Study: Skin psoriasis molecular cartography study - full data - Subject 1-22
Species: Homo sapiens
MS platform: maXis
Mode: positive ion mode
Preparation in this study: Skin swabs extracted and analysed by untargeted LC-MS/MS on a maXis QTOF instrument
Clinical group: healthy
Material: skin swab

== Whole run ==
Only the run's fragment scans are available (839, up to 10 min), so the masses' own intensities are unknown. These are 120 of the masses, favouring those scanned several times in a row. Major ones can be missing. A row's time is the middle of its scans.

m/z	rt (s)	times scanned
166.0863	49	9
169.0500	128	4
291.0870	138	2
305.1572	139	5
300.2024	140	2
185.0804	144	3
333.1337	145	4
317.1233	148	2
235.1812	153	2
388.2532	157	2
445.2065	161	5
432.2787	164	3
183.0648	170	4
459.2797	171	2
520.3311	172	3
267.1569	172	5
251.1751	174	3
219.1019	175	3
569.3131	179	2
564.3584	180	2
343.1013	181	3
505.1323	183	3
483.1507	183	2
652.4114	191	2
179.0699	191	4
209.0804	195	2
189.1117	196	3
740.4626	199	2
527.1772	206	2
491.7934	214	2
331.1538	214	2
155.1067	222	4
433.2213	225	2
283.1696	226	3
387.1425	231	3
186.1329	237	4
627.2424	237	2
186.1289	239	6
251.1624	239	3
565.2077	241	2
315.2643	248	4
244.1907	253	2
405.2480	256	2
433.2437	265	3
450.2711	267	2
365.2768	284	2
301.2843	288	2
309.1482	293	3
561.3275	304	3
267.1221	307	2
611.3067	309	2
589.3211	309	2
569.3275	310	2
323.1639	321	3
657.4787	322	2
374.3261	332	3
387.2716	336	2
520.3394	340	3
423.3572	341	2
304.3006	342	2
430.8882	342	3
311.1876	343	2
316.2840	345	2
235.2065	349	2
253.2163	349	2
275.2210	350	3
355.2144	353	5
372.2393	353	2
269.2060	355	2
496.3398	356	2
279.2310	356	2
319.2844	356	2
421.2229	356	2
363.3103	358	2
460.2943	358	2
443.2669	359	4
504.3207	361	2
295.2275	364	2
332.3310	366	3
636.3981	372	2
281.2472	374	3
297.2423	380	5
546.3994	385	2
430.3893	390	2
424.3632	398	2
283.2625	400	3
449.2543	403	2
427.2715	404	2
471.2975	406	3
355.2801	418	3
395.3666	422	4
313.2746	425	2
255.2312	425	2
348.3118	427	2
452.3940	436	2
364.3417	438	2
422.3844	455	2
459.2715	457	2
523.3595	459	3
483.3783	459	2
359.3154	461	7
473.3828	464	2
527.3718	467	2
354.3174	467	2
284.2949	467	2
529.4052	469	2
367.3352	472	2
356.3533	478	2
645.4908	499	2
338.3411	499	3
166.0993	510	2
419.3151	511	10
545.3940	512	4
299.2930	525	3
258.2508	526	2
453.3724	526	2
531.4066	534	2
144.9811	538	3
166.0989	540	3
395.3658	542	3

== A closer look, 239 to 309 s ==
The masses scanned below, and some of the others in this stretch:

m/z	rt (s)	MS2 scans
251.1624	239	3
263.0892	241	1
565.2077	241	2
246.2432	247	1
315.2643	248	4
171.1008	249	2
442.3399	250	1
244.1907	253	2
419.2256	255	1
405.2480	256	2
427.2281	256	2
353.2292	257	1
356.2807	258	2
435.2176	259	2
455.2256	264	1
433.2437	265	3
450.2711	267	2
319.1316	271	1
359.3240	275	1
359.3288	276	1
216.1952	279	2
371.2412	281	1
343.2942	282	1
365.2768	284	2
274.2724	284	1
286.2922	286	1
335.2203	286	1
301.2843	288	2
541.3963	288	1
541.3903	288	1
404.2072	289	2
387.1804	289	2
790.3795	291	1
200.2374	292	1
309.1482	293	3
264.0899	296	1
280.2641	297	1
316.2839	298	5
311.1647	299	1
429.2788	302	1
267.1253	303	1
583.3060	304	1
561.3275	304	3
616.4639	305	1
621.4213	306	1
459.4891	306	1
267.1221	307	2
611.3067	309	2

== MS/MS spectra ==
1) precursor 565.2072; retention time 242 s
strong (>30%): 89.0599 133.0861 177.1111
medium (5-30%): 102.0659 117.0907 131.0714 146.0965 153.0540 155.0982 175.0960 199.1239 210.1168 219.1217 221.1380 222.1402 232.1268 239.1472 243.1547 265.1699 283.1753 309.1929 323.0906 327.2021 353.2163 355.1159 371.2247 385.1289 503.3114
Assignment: Small ions: 146.0965 C10H12N+, 89.0599 C4H9O2+. Often a marker: 89.0599 (polyethylene glycol unit); isomers are possible. No formula scored well. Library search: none.

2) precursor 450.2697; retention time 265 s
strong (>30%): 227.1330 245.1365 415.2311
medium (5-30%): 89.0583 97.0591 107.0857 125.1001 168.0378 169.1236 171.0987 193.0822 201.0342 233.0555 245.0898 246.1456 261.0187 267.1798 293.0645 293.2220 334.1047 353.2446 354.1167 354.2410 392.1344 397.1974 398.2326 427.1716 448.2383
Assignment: Best ion formula, uncertain: C21H40NO9+. (p = 0.82).
Assigned peaks:
m/z 107.0857 C8H11+
m/z 245.0898 C10H15NO6+•
m/z 245.1365 C12H21O5+
m/z 267.1798 C12H27O6+ (loss of C9H13NO3)
m/z 398.2326 C21H34O7+•
m/z 415.2311 C21H35O8+ (loss of H2O + NH3)

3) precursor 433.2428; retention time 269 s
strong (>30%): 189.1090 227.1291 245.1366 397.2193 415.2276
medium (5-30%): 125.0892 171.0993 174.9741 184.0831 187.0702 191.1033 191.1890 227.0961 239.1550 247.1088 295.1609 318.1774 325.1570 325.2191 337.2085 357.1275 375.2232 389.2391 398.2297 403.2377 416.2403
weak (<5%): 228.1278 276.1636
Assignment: Best ion formula, uncertain: C21H37O9+.
Assigned peaks:
m/z 227.1291 C12H19O4+
m/z 245.1366 C12H21O5+ (loss of C9H16O4)
m/z 397.2193 C21H33O7+ (loss of 2 H2O)
m/z 416.2403 C21H36O8+•

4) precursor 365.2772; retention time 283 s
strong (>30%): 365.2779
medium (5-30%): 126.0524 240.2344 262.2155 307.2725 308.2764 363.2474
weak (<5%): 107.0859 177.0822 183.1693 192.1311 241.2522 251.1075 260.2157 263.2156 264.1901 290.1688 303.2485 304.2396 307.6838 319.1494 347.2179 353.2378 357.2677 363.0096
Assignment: Tentatively Lauramidopropyl betaine, CCCCCCCCCCCC(=O)NCCC[N+](C)(C)CC(=O)[O-] or a related isomer (C19H38N2O3, [M+Na]+). A better scan would help confirm this. (p = 0.54).
Assigned peaks:
m/z 107.0859 C8H11+
m/z 126.0524 C4H9NNaO2+
m/z 241.2522 C16H33O+ (loss of C3H5N2NaO2)
m/z 365.2779 precursor

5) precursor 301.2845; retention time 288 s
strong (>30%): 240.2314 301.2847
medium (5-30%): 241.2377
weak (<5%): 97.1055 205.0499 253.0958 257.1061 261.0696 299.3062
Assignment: Likely formula C17H36N2O2 ([M+H]+, ion C17H37N2O2+). A better scan would help confirm this. (p = 0.74).
Assigned peaks:
m/z 240.2314 C15H30NO+ (loss of C2H7NO)
m/z 301.2847 precursor

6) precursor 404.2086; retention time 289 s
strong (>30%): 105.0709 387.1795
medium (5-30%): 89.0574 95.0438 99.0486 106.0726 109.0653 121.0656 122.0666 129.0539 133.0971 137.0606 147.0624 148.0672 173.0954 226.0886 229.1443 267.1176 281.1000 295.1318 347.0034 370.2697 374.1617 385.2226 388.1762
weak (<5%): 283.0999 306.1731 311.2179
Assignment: Best ion formula, uncertain: C22H30NO6+. A better scan would help confirm this. (p = 0.78).
Structure candidates for C22H26O6 [M+NH4]+, most likely first:
Cc1ccc(C2OC3COC(c4ccc(C)cc4)OC3C(C(O)CO)O2)cc1 11%
other 89%
Assigned peaks:
m/z 105.0709 C8H9+
m/z 109.0653 C7H9O+
m/z 121.0656 C8H9O+
m/z 129.0539 C6H9O3+
m/z 137.0606 C8H9O2+
m/z 173.0954 C12H13O+
m/z 229.1443 C12H21O4+ (loss of C10H9NO2)
m/z 281.1000 C14H17O6+ (loss of C8H13N)
m/z 295.1318 C19H19O3+
m/z 374.1617 C20H24NO6+ (loss of C2H6)
m/z 387.1795 C22H27O6+ (loss of NH3)
m/z 388.1762 C21H26NO6+ (loss of CH4)

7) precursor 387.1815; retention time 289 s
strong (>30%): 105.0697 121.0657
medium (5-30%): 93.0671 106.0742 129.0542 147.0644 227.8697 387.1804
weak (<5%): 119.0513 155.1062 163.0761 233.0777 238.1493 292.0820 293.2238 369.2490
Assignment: Likely formula C22H26O6 ([M+H]+, ion C22H27O6+). (p = 0.89).
Structure candidates for C22H26O6 [M+H]+, most likely first:
Cc1ccc(C2OC3COC(c4ccc(C)cc4)OC3C(C(O)CO)O2)cc1 51%
Cc1ccc(C2OCC(C3OC(c4ccc(C)cc4)OC3C(O)CO)O2)cc1 5%
Cc1ccc(C2OCC(C(O)C(O)C3COC(c4ccc(C)cc4)O3)O2)cc1 4%
other 40%
Assigned peaks:
m/z 105.0697 C8H9+
m/z 121.0657 C8H9O+
m/z 129.0542 C6H9O3+
m/z 147.0644 C6H11O4+
m/z 387.1804 precursor

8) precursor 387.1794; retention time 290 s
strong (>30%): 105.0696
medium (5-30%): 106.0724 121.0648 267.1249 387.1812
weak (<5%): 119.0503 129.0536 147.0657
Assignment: [M+H]+ of C22H26O6; best candidate, uncertain: Cc1ccc(C2OC3COC(c4ccc(C)cc4)OC3C(C(O)CO)O2)cc1. (p = 0.50).
Structure candidates for C22H26O6 [M+H]+, most likely first:
Cc1ccc(C2OC3COC(c4ccc(C)cc4)OC3C(C(O)CO)O2)cc1 50%
Cc1ccc(C2OCC(C3OC(c4ccc(C)cc4)OC3C(O)CO)O2)cc1 5%
Cc1ccc(C2OCC(C(O)C(O)C3COC(c4ccc(C)cc4)O3)O2)cc1 4%
other 41%
Assigned peaks:
m/z 105.0696 C8H9+
m/z 119.0503 C8H7O+
m/z 121.0648 C8H9O+
m/z 147.0657 C6H11O4+
m/z 387.1812 precursor

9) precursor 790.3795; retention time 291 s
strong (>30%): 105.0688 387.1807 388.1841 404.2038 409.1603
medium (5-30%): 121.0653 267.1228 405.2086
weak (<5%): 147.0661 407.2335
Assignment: Comes out with scan 8, and together they fit one molecule, C22H26O6, as [M+H]+ there and [2M+NH4]+ here. So this ion is probably C44H56NO12+.
Assigned peaks:
m/z 105.0688 C8H9+
m/z 121.0653 C8H9O+
m/z 267.1228 C14H19O5+
m/z 387.1807 C22H27O6+
m/z 409.1603 C31H21O+

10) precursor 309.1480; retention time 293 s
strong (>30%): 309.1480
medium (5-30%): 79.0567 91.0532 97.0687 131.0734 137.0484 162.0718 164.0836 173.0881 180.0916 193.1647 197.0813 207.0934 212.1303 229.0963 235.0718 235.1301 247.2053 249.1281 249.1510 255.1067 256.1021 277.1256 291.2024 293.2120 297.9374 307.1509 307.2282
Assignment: Best ion formula, uncertain: C20H21O3+.

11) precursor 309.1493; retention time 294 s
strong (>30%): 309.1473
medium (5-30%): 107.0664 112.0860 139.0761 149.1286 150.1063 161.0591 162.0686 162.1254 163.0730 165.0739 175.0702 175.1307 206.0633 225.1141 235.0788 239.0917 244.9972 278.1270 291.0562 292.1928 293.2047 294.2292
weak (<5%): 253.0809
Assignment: Best ion formula, uncertain: C20H21O3+. A better scan would help confirm this.

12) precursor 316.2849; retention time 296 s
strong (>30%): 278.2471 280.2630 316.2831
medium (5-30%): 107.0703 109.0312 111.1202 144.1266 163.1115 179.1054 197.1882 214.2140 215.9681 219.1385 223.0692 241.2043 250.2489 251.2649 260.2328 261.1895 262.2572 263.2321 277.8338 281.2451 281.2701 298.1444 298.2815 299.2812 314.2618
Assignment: Best ion formula, uncertain: C18H38NO3+.

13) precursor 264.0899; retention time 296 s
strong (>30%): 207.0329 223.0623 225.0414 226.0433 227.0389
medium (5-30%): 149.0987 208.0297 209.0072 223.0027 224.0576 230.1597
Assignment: Reads as siloxane background ion. (p = 0.95)

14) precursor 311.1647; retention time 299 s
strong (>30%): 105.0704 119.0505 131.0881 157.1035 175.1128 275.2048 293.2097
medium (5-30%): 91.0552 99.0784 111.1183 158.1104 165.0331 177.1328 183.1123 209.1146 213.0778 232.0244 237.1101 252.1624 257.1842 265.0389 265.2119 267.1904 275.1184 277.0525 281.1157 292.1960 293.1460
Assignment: Likely formula C20H22O3 ([M+H]+, ion C20H23O3+). Much of the strong signal is not assigned to this ion.

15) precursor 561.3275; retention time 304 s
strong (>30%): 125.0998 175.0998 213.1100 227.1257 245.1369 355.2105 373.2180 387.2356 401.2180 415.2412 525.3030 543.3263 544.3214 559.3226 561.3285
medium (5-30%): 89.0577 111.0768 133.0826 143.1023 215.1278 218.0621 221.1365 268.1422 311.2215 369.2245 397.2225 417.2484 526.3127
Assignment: Ion formula C28H49O11+; adduct and structure open. A better scan would help confirm this.

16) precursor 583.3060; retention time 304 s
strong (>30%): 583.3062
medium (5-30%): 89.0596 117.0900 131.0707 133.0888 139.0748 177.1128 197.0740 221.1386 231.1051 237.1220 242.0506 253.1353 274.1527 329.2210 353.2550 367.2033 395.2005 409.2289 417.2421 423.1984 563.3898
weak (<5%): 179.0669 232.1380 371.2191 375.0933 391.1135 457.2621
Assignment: Best ion formula, uncertain: C28H48NaO11+. This ion alone may not settle the call.

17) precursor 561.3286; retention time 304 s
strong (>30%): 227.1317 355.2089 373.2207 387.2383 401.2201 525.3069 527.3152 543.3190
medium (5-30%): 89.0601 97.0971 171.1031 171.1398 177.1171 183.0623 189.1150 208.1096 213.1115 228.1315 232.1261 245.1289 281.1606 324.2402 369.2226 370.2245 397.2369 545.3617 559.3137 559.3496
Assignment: Precursor loses H2O to 543.3190, 2 H2O to 525.3069. Small ions: 89.0601 C4H9O2+. Tentative formulas, best first: C29H45N4O7+, score 0.19. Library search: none.

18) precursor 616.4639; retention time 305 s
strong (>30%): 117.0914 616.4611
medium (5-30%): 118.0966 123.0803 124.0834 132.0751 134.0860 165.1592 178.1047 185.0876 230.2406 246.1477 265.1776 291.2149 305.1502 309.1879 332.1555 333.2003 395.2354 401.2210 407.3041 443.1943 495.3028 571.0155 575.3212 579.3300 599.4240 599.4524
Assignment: Best ion formula, uncertain: C30H66NO11+. This ion alone may not settle the call.

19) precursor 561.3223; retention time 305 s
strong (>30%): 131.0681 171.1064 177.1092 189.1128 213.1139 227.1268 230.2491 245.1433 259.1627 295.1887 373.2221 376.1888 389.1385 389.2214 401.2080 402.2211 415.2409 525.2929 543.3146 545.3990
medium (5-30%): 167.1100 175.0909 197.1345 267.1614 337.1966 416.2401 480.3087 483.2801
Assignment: Best ion formula, uncertain: C28H49O11+. A better scan would help confirm this.

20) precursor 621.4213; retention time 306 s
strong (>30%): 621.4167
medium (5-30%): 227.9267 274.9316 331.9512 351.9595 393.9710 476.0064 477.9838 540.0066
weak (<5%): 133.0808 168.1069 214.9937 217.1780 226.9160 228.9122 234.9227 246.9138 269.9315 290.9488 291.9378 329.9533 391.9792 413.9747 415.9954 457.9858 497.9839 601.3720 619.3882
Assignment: Best ion formula, uncertain: C30H62NaO11+. This ion alone may not settle the call.

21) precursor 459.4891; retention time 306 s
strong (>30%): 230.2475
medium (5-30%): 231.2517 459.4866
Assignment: Best ion formula, uncertain: C28H63N2O2+. A better scan would help confirm this. (p = 0.77).
Assigned peaks:
m/z 230.2475 C14H32NO+
m/z 459.4866 precursor

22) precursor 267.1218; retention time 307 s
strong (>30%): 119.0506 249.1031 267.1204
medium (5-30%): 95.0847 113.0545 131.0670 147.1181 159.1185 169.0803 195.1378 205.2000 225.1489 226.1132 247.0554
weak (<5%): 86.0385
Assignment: Best ion formula, uncertain: C14H19O5+. A better scan would help confirm this.

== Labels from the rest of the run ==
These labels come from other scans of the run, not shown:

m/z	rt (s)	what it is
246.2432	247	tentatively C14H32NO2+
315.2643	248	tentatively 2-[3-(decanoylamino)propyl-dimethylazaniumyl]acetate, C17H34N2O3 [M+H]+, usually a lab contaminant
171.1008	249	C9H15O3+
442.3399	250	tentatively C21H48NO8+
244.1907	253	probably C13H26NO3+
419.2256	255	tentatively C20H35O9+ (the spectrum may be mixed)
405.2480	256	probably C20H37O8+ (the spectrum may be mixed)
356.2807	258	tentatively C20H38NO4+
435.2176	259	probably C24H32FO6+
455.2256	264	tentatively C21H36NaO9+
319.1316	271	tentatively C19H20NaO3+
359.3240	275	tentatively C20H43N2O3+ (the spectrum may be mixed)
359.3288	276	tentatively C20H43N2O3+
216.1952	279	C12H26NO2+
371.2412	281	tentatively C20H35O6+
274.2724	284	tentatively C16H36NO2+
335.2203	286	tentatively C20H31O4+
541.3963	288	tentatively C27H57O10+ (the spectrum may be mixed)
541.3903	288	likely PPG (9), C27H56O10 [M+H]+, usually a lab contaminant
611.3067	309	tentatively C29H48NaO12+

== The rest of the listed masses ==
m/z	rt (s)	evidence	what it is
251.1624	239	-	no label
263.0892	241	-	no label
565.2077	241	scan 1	no label
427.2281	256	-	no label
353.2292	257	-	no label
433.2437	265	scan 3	tentatively C21H37O9+
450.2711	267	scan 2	tentatively C21H40NO9+
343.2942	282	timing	probably [M+H]+ of the molecule that gives 365.2768 (tentatively Lauramidopropyl betaine or an isomer), usually a lab contaminant
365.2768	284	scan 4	tentatively Lauramidopropyl betaine or an isomer, C19H38N2O3 [M+Na]+, usually a lab contaminant
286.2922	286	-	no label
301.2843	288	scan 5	probably C17H36N2O2 [M+H]+
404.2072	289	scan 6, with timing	probably [M+NH4]+ of the molecule that gives 387.1804 (C22H26O6)
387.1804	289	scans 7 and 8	tentatively Cc1ccc(C2OC3COC(c4ccc(C)cc4)OC3C(C(O)CO)O2)cc1, C22H26O6 [M+H]+
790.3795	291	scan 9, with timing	probably [2M+NH4]+ of the molecule that gives 387.1804 (C22H26O6)
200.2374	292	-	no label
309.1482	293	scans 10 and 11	tentatively C20H21O3+
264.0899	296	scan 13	probably a siloxane background ion
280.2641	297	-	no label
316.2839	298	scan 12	tentatively C18H38NO3+
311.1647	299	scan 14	probably C20H22O3 [M+H]+ (the spectrum may be mixed)
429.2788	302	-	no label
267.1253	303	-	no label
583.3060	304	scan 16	tentatively C28H48NaO11+
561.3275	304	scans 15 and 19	probably C28H49O11+
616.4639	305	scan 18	tentatively C30H66NO11+
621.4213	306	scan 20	tentatively C30H62NaO11+
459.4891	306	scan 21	tentatively C28H63N2O2+
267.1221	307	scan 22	tentatively C14H19O5+

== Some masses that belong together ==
- At 284 s, 2 masses probably come from one molecule, tentatively Lauramidopropyl betaine or an isomer (C19H38N2O3), usually a lab contaminant: 365.2768 [M+Na]+ and 343.2942 [M+H]+.
- At 289 s, 3 masses probably come from one molecule, tentatively Cc1ccc(C2OC3COC(c4ccc(C)cc4)OC3C(C(O)CO)O2)cc1 (C22H26O6): 387.1804 [M+H]+, 404.2072 [M+NH4]+ and 790.3795 [2M+NH4]+.